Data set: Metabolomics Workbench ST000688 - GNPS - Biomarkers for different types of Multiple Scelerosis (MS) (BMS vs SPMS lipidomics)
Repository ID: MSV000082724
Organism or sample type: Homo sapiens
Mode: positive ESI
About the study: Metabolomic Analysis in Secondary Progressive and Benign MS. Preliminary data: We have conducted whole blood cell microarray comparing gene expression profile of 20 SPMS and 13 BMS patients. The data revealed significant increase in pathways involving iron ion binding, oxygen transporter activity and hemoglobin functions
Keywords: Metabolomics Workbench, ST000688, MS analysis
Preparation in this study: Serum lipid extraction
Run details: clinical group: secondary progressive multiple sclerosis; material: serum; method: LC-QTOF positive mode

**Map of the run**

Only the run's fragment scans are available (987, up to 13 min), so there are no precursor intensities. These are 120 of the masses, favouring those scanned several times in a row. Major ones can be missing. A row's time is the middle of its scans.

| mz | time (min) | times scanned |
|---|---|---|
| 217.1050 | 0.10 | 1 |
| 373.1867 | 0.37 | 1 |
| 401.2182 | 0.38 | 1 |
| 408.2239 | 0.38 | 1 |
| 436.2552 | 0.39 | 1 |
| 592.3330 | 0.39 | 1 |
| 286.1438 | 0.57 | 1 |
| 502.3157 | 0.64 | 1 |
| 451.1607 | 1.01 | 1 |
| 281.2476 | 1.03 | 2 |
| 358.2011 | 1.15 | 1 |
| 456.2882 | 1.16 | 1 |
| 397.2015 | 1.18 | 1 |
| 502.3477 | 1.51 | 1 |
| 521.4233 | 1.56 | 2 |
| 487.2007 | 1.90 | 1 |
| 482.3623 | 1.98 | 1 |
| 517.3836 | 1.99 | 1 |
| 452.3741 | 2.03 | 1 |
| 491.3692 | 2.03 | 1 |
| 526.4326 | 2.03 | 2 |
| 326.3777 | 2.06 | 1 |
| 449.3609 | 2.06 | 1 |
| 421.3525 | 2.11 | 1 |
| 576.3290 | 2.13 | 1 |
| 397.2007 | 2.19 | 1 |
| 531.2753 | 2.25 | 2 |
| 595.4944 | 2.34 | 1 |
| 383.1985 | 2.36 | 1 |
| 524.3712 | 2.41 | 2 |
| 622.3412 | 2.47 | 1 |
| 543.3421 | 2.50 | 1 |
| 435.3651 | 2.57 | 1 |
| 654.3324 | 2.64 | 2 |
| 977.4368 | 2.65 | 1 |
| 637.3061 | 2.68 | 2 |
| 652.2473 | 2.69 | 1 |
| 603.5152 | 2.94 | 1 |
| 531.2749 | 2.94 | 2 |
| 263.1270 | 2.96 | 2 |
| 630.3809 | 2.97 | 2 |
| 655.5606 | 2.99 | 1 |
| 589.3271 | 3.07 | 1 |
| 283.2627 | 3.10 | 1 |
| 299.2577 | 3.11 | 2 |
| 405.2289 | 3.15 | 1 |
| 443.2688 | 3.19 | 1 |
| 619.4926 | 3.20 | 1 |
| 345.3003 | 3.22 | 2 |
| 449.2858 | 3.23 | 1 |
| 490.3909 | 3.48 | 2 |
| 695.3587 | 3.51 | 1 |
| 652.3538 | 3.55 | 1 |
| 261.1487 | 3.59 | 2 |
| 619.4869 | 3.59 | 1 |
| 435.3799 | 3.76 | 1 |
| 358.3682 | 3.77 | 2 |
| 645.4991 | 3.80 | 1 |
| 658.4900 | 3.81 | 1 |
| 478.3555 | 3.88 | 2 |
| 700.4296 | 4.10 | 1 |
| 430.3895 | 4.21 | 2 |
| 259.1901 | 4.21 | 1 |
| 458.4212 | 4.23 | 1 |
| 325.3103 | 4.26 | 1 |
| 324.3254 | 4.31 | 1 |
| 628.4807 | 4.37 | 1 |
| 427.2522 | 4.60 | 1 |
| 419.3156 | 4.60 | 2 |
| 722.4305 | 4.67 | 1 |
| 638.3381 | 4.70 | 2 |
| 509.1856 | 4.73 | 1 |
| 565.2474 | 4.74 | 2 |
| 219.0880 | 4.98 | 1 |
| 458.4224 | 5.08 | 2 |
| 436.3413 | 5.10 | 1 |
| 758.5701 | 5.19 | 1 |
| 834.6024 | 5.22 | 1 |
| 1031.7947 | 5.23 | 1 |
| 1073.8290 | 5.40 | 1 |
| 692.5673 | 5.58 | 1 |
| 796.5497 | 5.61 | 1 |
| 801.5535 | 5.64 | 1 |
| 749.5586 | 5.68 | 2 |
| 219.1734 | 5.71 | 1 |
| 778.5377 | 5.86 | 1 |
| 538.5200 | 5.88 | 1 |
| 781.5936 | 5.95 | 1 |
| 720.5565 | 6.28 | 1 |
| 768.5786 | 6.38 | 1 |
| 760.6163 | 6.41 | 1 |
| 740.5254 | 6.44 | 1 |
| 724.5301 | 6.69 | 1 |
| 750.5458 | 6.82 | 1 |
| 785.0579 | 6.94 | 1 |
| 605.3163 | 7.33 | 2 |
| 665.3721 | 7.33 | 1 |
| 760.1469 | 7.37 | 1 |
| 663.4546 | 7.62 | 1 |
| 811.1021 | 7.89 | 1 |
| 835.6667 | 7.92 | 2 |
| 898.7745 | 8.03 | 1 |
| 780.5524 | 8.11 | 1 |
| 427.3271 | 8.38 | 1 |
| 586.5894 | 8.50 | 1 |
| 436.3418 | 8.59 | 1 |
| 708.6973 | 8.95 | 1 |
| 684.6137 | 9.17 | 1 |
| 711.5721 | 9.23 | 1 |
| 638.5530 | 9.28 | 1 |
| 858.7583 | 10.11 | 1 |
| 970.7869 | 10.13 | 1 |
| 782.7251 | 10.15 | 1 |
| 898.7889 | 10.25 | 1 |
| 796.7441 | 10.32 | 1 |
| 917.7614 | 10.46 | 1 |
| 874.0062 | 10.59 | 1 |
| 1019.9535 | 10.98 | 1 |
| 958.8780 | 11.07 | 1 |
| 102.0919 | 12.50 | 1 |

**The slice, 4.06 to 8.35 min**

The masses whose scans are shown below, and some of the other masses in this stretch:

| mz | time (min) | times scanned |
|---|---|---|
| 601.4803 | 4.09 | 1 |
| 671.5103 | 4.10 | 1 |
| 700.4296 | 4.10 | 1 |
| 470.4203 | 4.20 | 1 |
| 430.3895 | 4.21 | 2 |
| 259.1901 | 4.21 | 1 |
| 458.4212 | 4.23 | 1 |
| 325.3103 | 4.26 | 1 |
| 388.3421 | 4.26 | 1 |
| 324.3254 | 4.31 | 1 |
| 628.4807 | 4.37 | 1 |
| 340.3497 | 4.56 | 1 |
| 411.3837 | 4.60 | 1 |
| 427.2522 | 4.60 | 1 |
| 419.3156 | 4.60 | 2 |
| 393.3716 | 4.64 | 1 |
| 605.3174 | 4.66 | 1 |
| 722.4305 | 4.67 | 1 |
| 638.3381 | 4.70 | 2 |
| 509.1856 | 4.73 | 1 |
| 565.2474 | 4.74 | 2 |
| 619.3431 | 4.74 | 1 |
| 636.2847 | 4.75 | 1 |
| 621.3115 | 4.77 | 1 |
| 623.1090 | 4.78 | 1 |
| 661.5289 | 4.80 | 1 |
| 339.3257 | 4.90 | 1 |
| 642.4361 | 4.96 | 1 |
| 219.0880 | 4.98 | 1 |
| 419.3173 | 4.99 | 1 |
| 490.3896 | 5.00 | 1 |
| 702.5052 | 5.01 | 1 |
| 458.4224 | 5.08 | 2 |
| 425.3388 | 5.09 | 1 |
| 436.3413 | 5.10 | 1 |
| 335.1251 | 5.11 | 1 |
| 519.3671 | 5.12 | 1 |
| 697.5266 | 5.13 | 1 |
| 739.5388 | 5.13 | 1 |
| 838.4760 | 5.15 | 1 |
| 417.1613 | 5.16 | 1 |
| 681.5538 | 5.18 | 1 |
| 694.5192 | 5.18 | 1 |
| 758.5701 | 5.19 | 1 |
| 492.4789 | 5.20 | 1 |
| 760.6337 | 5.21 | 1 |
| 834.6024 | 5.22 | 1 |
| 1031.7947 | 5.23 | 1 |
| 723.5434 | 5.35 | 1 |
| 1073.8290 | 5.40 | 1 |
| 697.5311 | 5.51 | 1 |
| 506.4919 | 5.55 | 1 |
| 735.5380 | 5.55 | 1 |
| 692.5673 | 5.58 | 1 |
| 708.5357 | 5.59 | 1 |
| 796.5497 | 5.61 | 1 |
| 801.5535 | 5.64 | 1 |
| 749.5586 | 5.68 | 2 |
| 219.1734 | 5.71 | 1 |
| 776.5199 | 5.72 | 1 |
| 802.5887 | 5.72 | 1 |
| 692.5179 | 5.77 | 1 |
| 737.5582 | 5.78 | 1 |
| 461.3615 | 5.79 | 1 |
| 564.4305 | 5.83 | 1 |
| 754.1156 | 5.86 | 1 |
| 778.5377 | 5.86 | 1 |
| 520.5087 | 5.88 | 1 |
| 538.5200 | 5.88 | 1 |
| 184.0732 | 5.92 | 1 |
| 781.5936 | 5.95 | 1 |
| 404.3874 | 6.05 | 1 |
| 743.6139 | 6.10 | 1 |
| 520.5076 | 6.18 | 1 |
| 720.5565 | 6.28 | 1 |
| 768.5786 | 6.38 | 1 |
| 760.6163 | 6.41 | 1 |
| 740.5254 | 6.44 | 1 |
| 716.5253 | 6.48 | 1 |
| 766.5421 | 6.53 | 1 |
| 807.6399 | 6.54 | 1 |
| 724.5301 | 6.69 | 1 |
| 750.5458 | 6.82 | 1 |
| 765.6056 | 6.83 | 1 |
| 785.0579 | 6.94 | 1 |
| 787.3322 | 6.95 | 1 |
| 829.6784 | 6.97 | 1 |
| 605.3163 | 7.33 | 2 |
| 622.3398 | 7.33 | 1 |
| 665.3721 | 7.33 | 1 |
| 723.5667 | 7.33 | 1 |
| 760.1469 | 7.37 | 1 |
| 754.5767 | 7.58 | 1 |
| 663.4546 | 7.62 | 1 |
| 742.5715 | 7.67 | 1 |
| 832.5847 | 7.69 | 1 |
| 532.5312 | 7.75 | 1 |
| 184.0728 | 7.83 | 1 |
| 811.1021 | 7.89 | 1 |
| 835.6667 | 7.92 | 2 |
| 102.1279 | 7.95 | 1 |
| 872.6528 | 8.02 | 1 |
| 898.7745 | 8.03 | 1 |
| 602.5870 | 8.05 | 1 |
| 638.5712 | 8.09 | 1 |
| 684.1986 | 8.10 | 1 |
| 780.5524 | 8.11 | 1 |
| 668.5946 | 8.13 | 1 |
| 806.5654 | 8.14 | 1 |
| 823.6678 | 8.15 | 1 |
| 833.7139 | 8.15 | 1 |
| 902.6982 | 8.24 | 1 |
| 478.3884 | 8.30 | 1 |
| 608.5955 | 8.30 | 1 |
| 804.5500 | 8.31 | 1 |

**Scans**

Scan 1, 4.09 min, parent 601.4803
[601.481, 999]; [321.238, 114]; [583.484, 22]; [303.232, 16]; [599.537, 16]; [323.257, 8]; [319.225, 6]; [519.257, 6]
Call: Ion formula probably C36H66NaO5+. Estimated probability 0.72.
Fragment ions:
- m/z 601.481 precursor
- m/z 321.238 C18H34NaO3+
- m/z 303.232 C20H31O2+

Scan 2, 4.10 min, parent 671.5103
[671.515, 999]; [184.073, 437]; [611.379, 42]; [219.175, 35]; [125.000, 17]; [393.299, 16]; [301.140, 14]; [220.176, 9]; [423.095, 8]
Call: [M+H]+ of SM 32:3;O2, C37H71N2O6P (rule-based lipid annotation). Only the total of carbons and double bonds is known.
Fragment ions:
- m/z 671.515 precursor
- m/z 219.175 C15H23O+
- m/z 184.073 C5H15NO4P+

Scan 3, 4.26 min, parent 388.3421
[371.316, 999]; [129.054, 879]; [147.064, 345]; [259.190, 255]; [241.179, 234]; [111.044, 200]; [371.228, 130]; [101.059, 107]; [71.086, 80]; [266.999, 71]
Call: [M+NH4]+ of C22H42O4, probably Di(2-ethylhexyl) adipate, CCCCC(CC)COC(=O)CCCCC(=O)OCC(CC)CCCC. Estimated probability 0.83. Likely class: Fatty Acyls.
Fragment ions:
- m/z 371.316 C22H43O4+ (loss of NH3)
- m/z 259.190 C14H27O4+
- m/z 147.064 C6H11O4+
- m/z 129.054 C6H9O3+
- m/z 111.044 C6H7O2+
- m/z 101.059 C5H9O2+
- m/z 71.086 C5H11+
Possible structures for C22H42O4 [M+NH4]+ (probability):
- Di(2-ethylhexyl) adipate, CCCCC(CC)COC(=O)CCCCC(=O)OCC(CC)CCCC 0.83
- Dioctyl adipate, CCCCCCCCOC(=O)CCCCC(=O)OCCCCCCCC 0.07
- none of these 0.10

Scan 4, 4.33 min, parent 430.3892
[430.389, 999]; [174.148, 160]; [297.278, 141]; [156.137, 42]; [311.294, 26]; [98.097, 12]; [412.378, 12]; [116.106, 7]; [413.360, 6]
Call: Composition C25H52NO4+; not identified further. Estimated probability 1.00. Likely class: Fatty Acyls.
Fragment ions:
- m/z 430.389 precursor
- m/z 412.378 C25H50NO3+ (loss of H2O)
- m/z 311.294 C20H39O2+
- m/z 297.278 C19H37O2+
- m/z 174.148 C9H20NO2+
- m/z 156.137 C9H18NO+
- m/z 116.106 C6H14NO+
- m/z 98.097 C6H12N+

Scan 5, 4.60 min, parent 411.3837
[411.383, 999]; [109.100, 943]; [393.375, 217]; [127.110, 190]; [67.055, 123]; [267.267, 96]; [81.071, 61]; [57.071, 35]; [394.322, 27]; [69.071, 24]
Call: Composition C26H51O3+; not identified further. Estimated probability 1.00.
Fragment ions:
- m/z 411.383 precursor
- m/z 267.267 C18H35O+
- m/z 127.110 C8H15O+
- m/z 109.100 C8H13+
- m/z 81.071 C6H9+
- m/z 67.055 C5H7+

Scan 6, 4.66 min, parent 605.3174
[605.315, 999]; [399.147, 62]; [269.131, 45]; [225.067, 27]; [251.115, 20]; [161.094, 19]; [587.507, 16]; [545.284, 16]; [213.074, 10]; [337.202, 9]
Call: Likely formula C33H50O6P2 ([M+H]+, ion C33H51O6P2+). This scan alone may not settle the call. Estimated probability 0.72.
Fragment ions:
- m/z 605.315 precursor
- m/z 399.147 C19H29O5P2+
- m/z 225.067 C11H14O3P+

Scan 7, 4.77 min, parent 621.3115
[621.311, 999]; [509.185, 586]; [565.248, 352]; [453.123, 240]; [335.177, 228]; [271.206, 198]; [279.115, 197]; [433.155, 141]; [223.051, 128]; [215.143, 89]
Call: Likely formula C33H50O7P2 ([M+H]+, ion C33H51O7P2+). Estimated probability 0.96. Likely class: Benzene and substituted derivatives.
Fragment ions:
- m/z 621.311 precursor
- m/z 565.248 C29H43O7P2+ (loss of C4H8)
- m/z 509.185 C25H35O7P2+
- m/z 453.123 C21H27O7P2+
- m/z 433.155 C19H31O7P2+
- m/z 271.206 C19H27O+
- m/z 223.051 C11H12O3P+
- m/z 215.143 C15H19O+

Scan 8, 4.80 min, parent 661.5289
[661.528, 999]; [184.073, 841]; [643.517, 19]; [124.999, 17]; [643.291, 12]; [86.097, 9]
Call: Fragments are those of a sphingomyelin. Mass fits SM 31:1;O2, C36H73N2O6P, as [M+H]+. Sum composition; the individual chains are not resolved.
Fragment ions:
- m/z 661.528 precursor
- m/z 184.073 C5H15NO4P+

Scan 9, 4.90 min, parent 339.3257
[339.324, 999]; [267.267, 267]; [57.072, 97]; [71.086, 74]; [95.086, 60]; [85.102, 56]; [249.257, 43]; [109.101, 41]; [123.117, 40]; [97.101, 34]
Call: Composition C22H43O2+; not identified further. Estimated probability 0.99.
Fragment ions:
- m/z 339.324 precursor
- m/z 267.267 C18H35O+ (loss of C4H8O)
- m/z 249.257 C18H33+ (loss of C4H10O2)
- m/z 123.117 C9H15+
- m/z 109.101 C8H13+
- m/z 97.101 C7H13+
- m/z 95.086 C7H11+
- m/z 85.102 C6H13+
- m/z 71.086 C5H11+

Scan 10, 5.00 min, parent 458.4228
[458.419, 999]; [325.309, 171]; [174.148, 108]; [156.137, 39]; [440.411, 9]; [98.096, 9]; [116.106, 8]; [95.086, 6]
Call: Likely formula C27H55NO4 ([M+H]+, ion C27H56NO4+). Estimated probability 0.94.
Fragment ions:
- m/z 458.419 precursor
- m/z 440.411 C27H54NO3+ (loss of H2O)
- m/z 325.309 C21H41O2+
- m/z 174.148 C9H20NO2+
- m/z 156.137 C9H18NO+
- m/z 116.106 C6H14NO+
- m/z 98.096 C6H12N+
Possible structures for C27H55NO4 [M+H]+ (probability):
- CCCCCCCCCCCCCCCCCC(=O)OC(C)CN(CC(C)O)CC(C)O (in silico) 0.10
- none of these 0.90

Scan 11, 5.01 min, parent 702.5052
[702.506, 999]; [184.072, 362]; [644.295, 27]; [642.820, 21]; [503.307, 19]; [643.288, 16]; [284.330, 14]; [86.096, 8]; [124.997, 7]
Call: Lipid: PC 30:2 (C38H72NO8P, [M+H]+).
Fragment ions:
- m/z 702.506 precursor
- m/z 184.072 C5H15NO4P+

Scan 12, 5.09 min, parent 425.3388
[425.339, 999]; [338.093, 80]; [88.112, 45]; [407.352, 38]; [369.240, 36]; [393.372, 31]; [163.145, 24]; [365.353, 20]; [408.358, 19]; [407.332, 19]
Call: By mass alone: 88.112 C5H14N+.

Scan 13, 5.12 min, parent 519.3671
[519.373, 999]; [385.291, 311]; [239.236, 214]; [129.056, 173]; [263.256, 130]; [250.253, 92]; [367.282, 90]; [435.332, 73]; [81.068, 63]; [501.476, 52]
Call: No annotation.

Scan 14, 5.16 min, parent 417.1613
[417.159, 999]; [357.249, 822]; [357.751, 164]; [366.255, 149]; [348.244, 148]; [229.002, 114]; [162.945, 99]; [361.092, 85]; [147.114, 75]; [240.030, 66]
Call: Ion formula probably C19H31O6P2+. Much of the strong signal is not assigned to this ion.

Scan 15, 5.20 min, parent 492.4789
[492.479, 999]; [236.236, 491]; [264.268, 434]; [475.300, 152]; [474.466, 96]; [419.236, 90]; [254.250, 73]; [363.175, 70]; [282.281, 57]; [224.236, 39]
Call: Composition C32H62NO2+; not identified further. Estimated probability 1.00. Likely class: Sphingolipids.
Fragment ions:
- m/z 492.479 precursor
- m/z 474.466 C32H60NO+ (loss of H2O)
- m/z 282.281 C18H36NO+
- m/z 264.268 C18H34N+
- m/z 236.236 C16H30N+
- m/z 224.236 C15H30N+

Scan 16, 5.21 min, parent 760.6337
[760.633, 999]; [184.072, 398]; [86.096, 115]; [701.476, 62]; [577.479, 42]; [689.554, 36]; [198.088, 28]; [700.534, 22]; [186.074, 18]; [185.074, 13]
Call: Composition C42H87N3O6P+; not identified further. Estimated probability 0.95.
Fragment ions:
- m/z 760.633 precursor
- m/z 689.554 C38H78N2O6P+ (loss of C4H9N)
- m/z 86.096 C5H12N+

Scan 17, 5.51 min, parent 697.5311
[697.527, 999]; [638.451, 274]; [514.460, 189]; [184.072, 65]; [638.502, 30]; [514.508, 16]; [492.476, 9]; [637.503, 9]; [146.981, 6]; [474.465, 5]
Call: Lipid SM 32:1;O2 (C37H75N2O6P, [M+Na]+); chains and positions are not fixed. Estimated probability 0.91.
Fragment ions:
- m/z 697.527 precursor
- m/z 638.451 C34H66NNaO6P+ (loss of C3H9N)

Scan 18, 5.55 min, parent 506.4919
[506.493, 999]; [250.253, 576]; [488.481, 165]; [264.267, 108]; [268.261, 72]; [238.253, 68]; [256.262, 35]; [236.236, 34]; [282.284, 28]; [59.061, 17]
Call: Likely formula C33H65NO3 ([M+H-H2O]+, ion C33H64NO2+). Estimated probability 0.99. Likely class: Sphingolipids.
Fragment ions:
- m/z 506.493 precursor
- m/z 488.481 C33H62NO+ (loss of H2O)
- m/z 264.267 C18H34N+
- m/z 256.262 C16H34NO+
- m/z 250.253 C17H32N+
- m/z 238.253 C16H32N+
- m/z 236.236 C16H30N+

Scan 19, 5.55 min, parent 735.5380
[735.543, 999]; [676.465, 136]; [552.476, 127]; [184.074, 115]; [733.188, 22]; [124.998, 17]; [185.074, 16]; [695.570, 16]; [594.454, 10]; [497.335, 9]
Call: Lipid SM 35:3;O2 (C40H77N2O6P, [M+Na]+); chains and positions are not fixed. Estimated probability 0.91.
Fragment ions:
- m/z 735.543 precursor
- m/z 676.465 C37H68NNaO6P+ (loss of C3H9N)
- m/z 124.998 C4HN2O3+

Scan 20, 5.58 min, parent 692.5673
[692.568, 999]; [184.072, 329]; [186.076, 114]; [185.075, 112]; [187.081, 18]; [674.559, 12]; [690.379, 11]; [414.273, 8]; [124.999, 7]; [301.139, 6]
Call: A weak lead: SM 32:1;O2, C37H75N2O6P, [M+NH4]+. This ion alone may not settle the call. Estimated probability 0.64.

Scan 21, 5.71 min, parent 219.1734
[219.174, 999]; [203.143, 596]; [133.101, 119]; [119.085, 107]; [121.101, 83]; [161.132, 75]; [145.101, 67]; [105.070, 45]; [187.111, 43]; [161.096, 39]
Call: Composition C15H23O+; not identified further. Estimated probability 1.00.
Fragment ions:
- m/z 219.174 precursor
- m/z 203.143 C14H19O+ (loss of CH4)
- m/z 161.132 C12H17+ (loss of C3H6O)
- m/z 161.096 C11H13O+ (loss of C4H10)
- m/z 145.101 C11H13+ (loss of C4H10O)
- m/z 133.101 C10H13+ (loss of C5H10O)
- m/z 121.101 C9H13+ (loss of C6H10O)
- m/z 119.085 C9H11+
- m/z 105.070 C8H9+

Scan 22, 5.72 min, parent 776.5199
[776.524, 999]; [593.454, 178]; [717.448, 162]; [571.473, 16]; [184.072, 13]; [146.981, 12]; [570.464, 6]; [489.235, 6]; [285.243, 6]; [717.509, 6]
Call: A weak lead: PC 34:4, C42H76NO8P, [M+Na]+. Estimated probability 0.50.
Fragment ions:
- m/z 776.524 precursor
- m/z 717.448 C39H67NaO8P+ (loss of C3H9N)
- m/z 146.981 C2H5NaO4P+

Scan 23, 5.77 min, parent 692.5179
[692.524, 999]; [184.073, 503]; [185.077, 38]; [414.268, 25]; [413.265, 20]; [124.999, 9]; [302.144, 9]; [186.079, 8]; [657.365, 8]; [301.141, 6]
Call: Likely formula C37H74NO8P ([M+H]+, ion C37H75NO8P+). Estimated probability 0.99.
Fragment ions:
- m/z 692.524 precursor
- m/z 184.073 C5H15NO4P+

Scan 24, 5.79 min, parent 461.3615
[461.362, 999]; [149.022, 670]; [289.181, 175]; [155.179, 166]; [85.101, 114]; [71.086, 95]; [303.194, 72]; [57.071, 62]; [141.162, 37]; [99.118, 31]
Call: Likely formula C29H48O4 ([M+H]+, ion C29H49O4+). Estimated probability 0.97. Likely class: Benzene and substituted derivatives.
Fragment ions:
- m/z 461.362 precursor
- m/z 303.194 C19H27O3+
- m/z 289.181 C18H25O3+
- m/z 155.179 C11H23+
- m/z 149.022 C8H5O3+
- m/z 99.118 C7H15+
- m/z 85.101 C6H13+
- m/z 71.086 C5H11+
- m/z 57.071 C4H9+
Possible structures for C29H48O4 [M+H]+ (probability):
- 1-O-decyl 2-O-undecyl benzene-1,2-dicarboxylate, CCCCCCCCCCCOC(=O)c1ccccc1C(=O)OCCCCCCCCCC 0.11
- none of these 0.89

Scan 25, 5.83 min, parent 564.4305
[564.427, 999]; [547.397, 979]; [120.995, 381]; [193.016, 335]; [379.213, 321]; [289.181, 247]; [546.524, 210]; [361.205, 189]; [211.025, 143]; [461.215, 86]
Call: [M+NH4]+ of C30H58O6S; a weak lead is Propanoic acid, 3,3'-sulfonylbis-, didodecyl ester, CCCCCCCCCCCCOC(=O)CCS(=O)(=O)CCC(=O)OCCCCCCCCCCCC or something close to it. Estimated probability 0.59.
Fragment ions:
- m/z 564.427 precursor
- m/z 547.397 C30H59O6S+ (loss of NH3)
- m/z 379.213 C18H35O6S+
- m/z 193.016 C6H9O5S+
- m/z 120.995 C3H5O3S+

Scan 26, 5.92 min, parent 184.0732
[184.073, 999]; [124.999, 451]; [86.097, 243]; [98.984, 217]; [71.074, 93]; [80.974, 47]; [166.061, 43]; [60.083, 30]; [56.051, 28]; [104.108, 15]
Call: Composition C5H15NO4P+; not identified further. Estimated probability 1.00.
Fragment ions:
- m/z 184.073 precursor
- m/z 166.061 C5H13NO3P+ (loss of H2O)
- m/z 124.999 C2H6O4P+ (loss of C3H9N)
- m/z 98.984 H4O4P+ (loss of C5H11N)
- m/z 86.097 C5H12N+ (loss of H3PO4)
- m/z 80.974 H2O3P+

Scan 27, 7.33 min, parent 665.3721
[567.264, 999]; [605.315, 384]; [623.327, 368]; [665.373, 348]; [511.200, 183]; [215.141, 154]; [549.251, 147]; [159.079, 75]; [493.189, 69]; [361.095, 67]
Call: Formula candidates: C36H59O7P2+, score 0.17.

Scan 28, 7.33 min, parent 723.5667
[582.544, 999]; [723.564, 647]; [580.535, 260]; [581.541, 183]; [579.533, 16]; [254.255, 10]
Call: Formula candidates: C38H80N2O8P+, score 0.09. Precursor loses C2H8NO4P to 582.544.

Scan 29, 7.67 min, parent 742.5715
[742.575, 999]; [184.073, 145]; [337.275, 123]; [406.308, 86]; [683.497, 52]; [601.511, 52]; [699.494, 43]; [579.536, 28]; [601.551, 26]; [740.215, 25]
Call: Ion formula probably C42H81NO7P+. Estimated probability 0.73.
Fragment ions:
- m/z 742.575 precursor
- m/z 683.497 C39H72O7P+ (loss of C3H9N)
- m/z 601.551 C40H73O3+
- m/z 337.275 C21H37O3+
- m/z 184.073 C5H15NO4P+

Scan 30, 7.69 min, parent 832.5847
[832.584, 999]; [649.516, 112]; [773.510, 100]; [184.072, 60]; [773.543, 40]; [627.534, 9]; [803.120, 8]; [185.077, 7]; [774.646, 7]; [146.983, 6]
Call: Likely formula C46H84NO8P ([M+Na]+, ion C46H84NNaO8P+). Estimated probability 0.78.
Fragment ions:
- m/z 832.584 precursor
- m/z 773.510 C43H75NaO8P+ (loss of C3H9N)
- m/z 146.983 C4H4O4P+

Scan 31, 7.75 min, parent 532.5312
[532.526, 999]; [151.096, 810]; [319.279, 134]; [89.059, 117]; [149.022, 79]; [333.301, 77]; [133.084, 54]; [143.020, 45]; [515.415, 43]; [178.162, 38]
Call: Likely formula C32H66O4 ([M+NH4]+, ion C32H70NO4+). Estimated probability 0.73.
Fragment ions:
- m/z 532.526 precursor
- m/z 333.301 C19H41O4+
- m/z 151.096 C6H15O4+
Possible structures for C32H66O4 [M+NH4]+ (probability):
- 2-[2-(2-hexacosoxyethoxy)ethoxy]ethanol, CCCCCCCCCCCCCCCCCCCCCCCCCCOCCOCCOCCO 0.37
- 1-[2-[2-(2-tridecoxyethoxy)ethoxy]ethoxy]tridecane, CCCCCCCCCCCCCOCCOCCOCCOCCCCCCCCCCCCC 0.12
- none of these 0.51

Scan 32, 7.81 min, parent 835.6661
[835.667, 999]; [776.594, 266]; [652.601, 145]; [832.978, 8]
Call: Likely the lipid SM 42:2;O2 (C47H93N2O6P, [M+Na]+). Estimated probability 0.82.
Fragment ions:
- m/z 835.667 precursor
- m/z 776.594 C44H84NNaO6P+ (loss of C3H9N)

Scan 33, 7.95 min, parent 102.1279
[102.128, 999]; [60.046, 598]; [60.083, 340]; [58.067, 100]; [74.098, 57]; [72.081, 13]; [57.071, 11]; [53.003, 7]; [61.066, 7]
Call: Ion formula probably C6H16N+.

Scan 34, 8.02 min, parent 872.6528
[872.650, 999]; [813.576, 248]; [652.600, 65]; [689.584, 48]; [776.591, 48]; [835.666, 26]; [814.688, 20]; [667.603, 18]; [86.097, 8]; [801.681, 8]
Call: Likely formula C50H92NO7P ([M+Na]+, ion C50H92NNaO7P+). Estimated probability 0.85.
Fragment ions:
- m/z 872.650 precursor
- m/z 813.576 C47H83NaO7P+ (loss of C3H9N)

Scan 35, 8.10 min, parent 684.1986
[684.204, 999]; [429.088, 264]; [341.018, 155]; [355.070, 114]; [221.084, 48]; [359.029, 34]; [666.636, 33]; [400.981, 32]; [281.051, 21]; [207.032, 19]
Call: Reads as siloxane background ion. Estimated probability 0.95.

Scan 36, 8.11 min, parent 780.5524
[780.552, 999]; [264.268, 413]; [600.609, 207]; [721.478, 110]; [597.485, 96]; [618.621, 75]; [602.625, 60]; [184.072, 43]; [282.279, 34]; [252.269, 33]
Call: Likely the lipid PC 36:5 (C44H78NO8P, [M+H]+). This scan alone may not settle the call. Estimated probability 0.72.
Fragment ions:
- m/z 780.552 precursor
- m/z 721.478 C41H70O8P+ (loss of C3H9N)
- m/z 600.609 C41H78NO+
- m/z 282.279 C18H36NO+
- m/z 264.268 C18H34N+
- m/z 252.269 C17H34N+
- m/z 184.072 C5H15NO4P+

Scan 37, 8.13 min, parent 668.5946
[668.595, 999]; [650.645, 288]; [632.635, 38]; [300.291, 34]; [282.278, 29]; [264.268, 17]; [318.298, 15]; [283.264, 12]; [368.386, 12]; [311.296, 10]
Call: Composition C42H79NNaO3+; not identified further. This ion alone may not settle the call.

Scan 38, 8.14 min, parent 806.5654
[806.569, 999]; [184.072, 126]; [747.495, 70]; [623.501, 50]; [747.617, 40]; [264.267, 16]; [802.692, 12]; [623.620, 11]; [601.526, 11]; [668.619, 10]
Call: Likely formula C46H80NO8P ([M+H]+, ion C46H81NO8P+). Estimated probability 0.87. Likely class: Glycerophospholipids.
Fragment ions:
- m/z 806.569 precursor
- m/z 747.495 C43H72O8P+ (loss of C3H9N)
- m/z 264.267 C18H34N+
- m/z 184.072 C5H15NO4P+

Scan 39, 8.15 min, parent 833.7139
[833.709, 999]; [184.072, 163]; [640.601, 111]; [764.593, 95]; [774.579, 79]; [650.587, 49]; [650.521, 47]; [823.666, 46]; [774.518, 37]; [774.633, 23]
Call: Likely formula C47H97N2O7P ([M+H]+, ion C47H98N2O7P+). This scan alone may not settle the call. Estimated probability 0.85.
Fragment ions:
- m/z 833.709 precursor
- m/z 774.633 C44H89NO7P+ (loss of C3H9N)
- m/z 650.587 C37H81NO5P+
- m/z 184.072 C5H15NO4P+

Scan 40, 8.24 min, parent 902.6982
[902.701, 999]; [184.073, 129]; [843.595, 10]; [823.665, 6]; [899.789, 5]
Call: A weak lead: PC O-46:7, C54H96NO7P, [M+H]+. Estimated probability 0.68.
Fragment ions:
- m/z 902.701 precursor
- m/z 184.073 C5H15NO4P+

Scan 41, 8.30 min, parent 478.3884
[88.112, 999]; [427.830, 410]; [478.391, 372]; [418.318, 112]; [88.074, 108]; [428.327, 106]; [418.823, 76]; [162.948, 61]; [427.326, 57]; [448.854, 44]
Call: Ion formula probably C29H52NO4+. This scan alone may not settle the call. Estimated probability 0.86.
Fragment ions:
- m/z 478.391 precursor
- m/z 88.112 C5H14N+
- m/z 88.074 C4H10NO+

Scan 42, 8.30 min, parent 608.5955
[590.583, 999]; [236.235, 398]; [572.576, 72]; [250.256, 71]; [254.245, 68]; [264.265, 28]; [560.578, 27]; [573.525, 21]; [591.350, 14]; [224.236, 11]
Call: A weak lead: Cer 39:1;O2, C39H77NO3, [M+H]+. Estimated probability 0.62.
Fragment ions:
- m/z 590.583 C39H76NO2+ (loss of H2O)
- m/z 572.576 C39H74NO+ (loss of 2 H2O)
- m/z 236.235 C16H30N+

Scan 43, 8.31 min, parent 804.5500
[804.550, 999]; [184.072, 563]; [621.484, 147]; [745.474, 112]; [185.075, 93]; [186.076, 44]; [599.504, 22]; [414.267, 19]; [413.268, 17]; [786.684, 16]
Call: Likely the lipid PC 38:7 (C46H78NO8P, [M+H]+). This scan alone may not settle the call. Estimated probability 0.75.
Fragment ions:
- m/z 804.550 precursor
- m/z 745.474 C43H70O8P+ (loss of C3H9N)
- m/z 184.072 C5H15NO4P+

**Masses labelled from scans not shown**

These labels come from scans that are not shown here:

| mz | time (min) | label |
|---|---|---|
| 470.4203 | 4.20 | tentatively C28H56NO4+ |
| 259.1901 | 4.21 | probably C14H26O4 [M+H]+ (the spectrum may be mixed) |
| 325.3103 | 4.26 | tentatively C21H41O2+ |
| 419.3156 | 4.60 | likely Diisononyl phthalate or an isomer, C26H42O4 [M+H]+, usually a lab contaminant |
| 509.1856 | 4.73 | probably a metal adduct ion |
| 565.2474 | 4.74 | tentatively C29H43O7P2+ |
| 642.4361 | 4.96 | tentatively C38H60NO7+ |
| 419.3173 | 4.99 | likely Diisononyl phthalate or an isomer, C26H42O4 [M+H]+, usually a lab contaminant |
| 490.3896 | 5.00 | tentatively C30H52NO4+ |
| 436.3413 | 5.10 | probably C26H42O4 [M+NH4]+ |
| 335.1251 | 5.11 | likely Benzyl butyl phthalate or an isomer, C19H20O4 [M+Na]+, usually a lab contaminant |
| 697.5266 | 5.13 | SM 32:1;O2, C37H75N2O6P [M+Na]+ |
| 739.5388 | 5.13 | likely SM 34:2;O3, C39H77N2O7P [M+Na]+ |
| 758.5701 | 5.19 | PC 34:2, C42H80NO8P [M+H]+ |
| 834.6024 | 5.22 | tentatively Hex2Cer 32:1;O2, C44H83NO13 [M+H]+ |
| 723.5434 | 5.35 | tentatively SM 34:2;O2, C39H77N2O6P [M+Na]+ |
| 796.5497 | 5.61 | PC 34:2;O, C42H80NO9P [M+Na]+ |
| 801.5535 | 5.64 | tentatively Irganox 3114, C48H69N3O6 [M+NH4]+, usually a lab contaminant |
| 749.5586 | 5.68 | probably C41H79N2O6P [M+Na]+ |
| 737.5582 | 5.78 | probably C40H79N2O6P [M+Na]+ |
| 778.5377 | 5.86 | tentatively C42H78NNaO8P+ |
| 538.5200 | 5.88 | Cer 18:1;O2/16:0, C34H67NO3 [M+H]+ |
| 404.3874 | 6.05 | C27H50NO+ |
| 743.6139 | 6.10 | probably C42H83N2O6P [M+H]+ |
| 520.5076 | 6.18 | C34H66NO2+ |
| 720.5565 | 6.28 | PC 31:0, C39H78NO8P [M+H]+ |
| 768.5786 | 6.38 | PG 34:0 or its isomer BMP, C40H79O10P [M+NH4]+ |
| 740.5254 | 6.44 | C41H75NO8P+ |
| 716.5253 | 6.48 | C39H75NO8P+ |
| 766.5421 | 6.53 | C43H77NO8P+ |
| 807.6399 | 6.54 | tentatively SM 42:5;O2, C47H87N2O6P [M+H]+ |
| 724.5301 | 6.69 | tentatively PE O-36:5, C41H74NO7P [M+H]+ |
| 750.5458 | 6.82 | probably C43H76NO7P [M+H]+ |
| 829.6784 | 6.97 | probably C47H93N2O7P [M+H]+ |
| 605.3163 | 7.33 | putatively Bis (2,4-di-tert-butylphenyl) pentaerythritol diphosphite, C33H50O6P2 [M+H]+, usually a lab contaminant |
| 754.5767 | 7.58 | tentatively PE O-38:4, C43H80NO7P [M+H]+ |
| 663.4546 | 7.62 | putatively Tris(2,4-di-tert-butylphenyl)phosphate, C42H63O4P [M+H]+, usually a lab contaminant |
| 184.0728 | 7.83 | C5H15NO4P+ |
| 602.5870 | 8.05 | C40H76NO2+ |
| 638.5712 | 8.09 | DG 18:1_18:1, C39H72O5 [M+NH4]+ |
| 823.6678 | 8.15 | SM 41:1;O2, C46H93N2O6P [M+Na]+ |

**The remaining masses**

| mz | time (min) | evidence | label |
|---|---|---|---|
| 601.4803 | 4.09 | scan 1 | tentatively C36H66NaO5+ |
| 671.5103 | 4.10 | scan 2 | SM 32:3;O2, C37H71N2O6P [M+H]+ |
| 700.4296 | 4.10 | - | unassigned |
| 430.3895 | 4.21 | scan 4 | C25H52NO4+ |
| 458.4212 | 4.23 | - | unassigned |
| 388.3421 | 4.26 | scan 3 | likely Di(2-ethylhexyl) adipate, C22H42O4 [M+NH4]+, usually a lab contaminant |
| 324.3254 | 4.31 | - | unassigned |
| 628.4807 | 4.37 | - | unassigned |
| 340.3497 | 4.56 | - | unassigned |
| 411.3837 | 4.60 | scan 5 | C26H51O3+ |
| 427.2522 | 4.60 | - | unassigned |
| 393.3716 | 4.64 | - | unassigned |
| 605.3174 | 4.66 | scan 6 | probably C33H50O6P2 [M+H]+ |
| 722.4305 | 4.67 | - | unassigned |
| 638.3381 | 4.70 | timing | probably [M+NH4]+ of the molecule that gives 621.3115 (C33H50O7P2) |
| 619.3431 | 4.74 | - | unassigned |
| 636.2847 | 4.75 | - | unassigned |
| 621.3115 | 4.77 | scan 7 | probably C33H50O7P2 [M+H]+ |
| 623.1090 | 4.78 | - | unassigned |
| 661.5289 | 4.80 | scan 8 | SM 31:1;O2, C36H73N2O6P [M+H]+ |
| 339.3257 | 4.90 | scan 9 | C22H43O2+ |
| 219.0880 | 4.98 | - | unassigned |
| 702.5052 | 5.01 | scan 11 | PC 30:2, C38H72NO8P [M+H]+ |
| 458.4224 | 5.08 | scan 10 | probably C27H55NO4 [M+H]+ |
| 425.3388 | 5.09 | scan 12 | unassigned |
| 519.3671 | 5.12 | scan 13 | unassigned |
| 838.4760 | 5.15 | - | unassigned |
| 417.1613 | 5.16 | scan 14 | tentatively C19H31O6P2+ (the spectrum may be mixed) |
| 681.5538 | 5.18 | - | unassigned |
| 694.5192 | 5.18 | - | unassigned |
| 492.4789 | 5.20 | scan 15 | C32H62NO2+ |
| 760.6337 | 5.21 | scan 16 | C42H87N3O6P+ |
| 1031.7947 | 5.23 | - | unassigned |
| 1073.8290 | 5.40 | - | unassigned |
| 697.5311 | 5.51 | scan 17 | SM 32:1;O2, C37H75N2O6P [M+Na]+ |
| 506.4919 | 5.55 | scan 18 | probably C33H65NO3 [M+H-H2O]+ |
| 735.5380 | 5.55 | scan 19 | SM 35:3;O2, C40H77N2O6P [M+Na]+ |
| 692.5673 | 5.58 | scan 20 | tentatively SM 32:1;O2, C37H75N2O6P [M+NH4]+ |
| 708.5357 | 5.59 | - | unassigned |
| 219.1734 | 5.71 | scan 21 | C15H23O+ |
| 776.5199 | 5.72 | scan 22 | tentatively PC 34:4, C42H76NO8P [M+Na]+ |
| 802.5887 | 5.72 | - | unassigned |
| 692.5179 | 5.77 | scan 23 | probably C37H74NO8P [M+H]+ |
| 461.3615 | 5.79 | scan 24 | probably C29H48O4 [M+H]+ |
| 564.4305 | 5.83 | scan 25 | tentatively Propanoic acid, 3,3'-sulfonylbis-, didodecyl ester or an isomer, C30H58O6S [M+NH4]+, usually a lab contaminant |
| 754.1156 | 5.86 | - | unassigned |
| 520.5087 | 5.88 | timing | probably [M+H-H2O]+ of the molecule that gives 538.5200 (Cer 18:1;O2/16:0) |
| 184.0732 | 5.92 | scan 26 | C5H15NO4P+ |
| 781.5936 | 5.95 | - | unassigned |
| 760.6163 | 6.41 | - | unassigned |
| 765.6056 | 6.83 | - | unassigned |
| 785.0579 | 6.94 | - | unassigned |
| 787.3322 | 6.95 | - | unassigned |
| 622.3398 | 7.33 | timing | probably [M+NH4]+ of the molecule that gives 605.3163 (C33H50O6P2), usually a lab contaminant |
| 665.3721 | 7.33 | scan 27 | unassigned |
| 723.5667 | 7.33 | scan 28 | unassigned |
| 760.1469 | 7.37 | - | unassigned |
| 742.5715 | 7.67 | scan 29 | tentatively C42H81NO7P+ |
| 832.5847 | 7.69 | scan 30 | probably C46H84NO8P [M+Na]+ |
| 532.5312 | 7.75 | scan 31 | probably C32H66O4 [M+NH4]+ |
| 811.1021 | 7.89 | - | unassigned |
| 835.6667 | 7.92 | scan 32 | likely SM 42:2;O2, C47H93N2O6P [M+Na]+ |
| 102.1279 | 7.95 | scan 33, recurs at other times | tentatively C6H16N+ (perhaps background, or a peak's tail) |
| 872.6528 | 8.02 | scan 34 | probably C50H92NO7P [M+Na]+ |
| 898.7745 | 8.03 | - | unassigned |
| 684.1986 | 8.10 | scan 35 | probably a siloxane background ion |
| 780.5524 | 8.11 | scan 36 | likely PC 36:5, C44H78NO8P [M+H]+ |
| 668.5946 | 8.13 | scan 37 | probably C42H79NNaO3+ |
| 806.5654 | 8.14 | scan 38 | probably C46H80NO8P [M+H]+ |
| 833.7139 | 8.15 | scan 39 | probably C47H97N2O7P [M+H]+ |
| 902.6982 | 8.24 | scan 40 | tentatively PC O-46:7, C54H96NO7P [M+H]+ |
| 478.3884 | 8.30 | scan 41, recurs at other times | tentatively C29H52NO4+ (perhaps background, or a peak's tail) |
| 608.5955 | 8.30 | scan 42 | tentatively Cer 39:1;O2, C39H77NO3 [M+H]+ |
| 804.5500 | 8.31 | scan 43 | likely PC 38:7, C46H78NO8P [M+H]+ |

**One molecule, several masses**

- At 4.77 min, 2 masses probably come from one molecule, C33H50O7P2: 621.3115 [M+H]+ and 638.3381 [M+NH4]+.
- At 5.88 min, 2 masses probably come from one molecule, Cer 18:1;O2/16:0 (C34H67NO3): 538.5200 [M+H]+ and 520.5087 [M+H-H2O]+.
- At 7.33 min, 2 masses probably come from one molecule, putatively Bis (2,4-di-tert-butylphenyl) pentaerythritol diphosphite (C33H50O6P2), usually a lab contaminant: 605.3163 [M+H]+ and 622.3398 [M+NH4]+.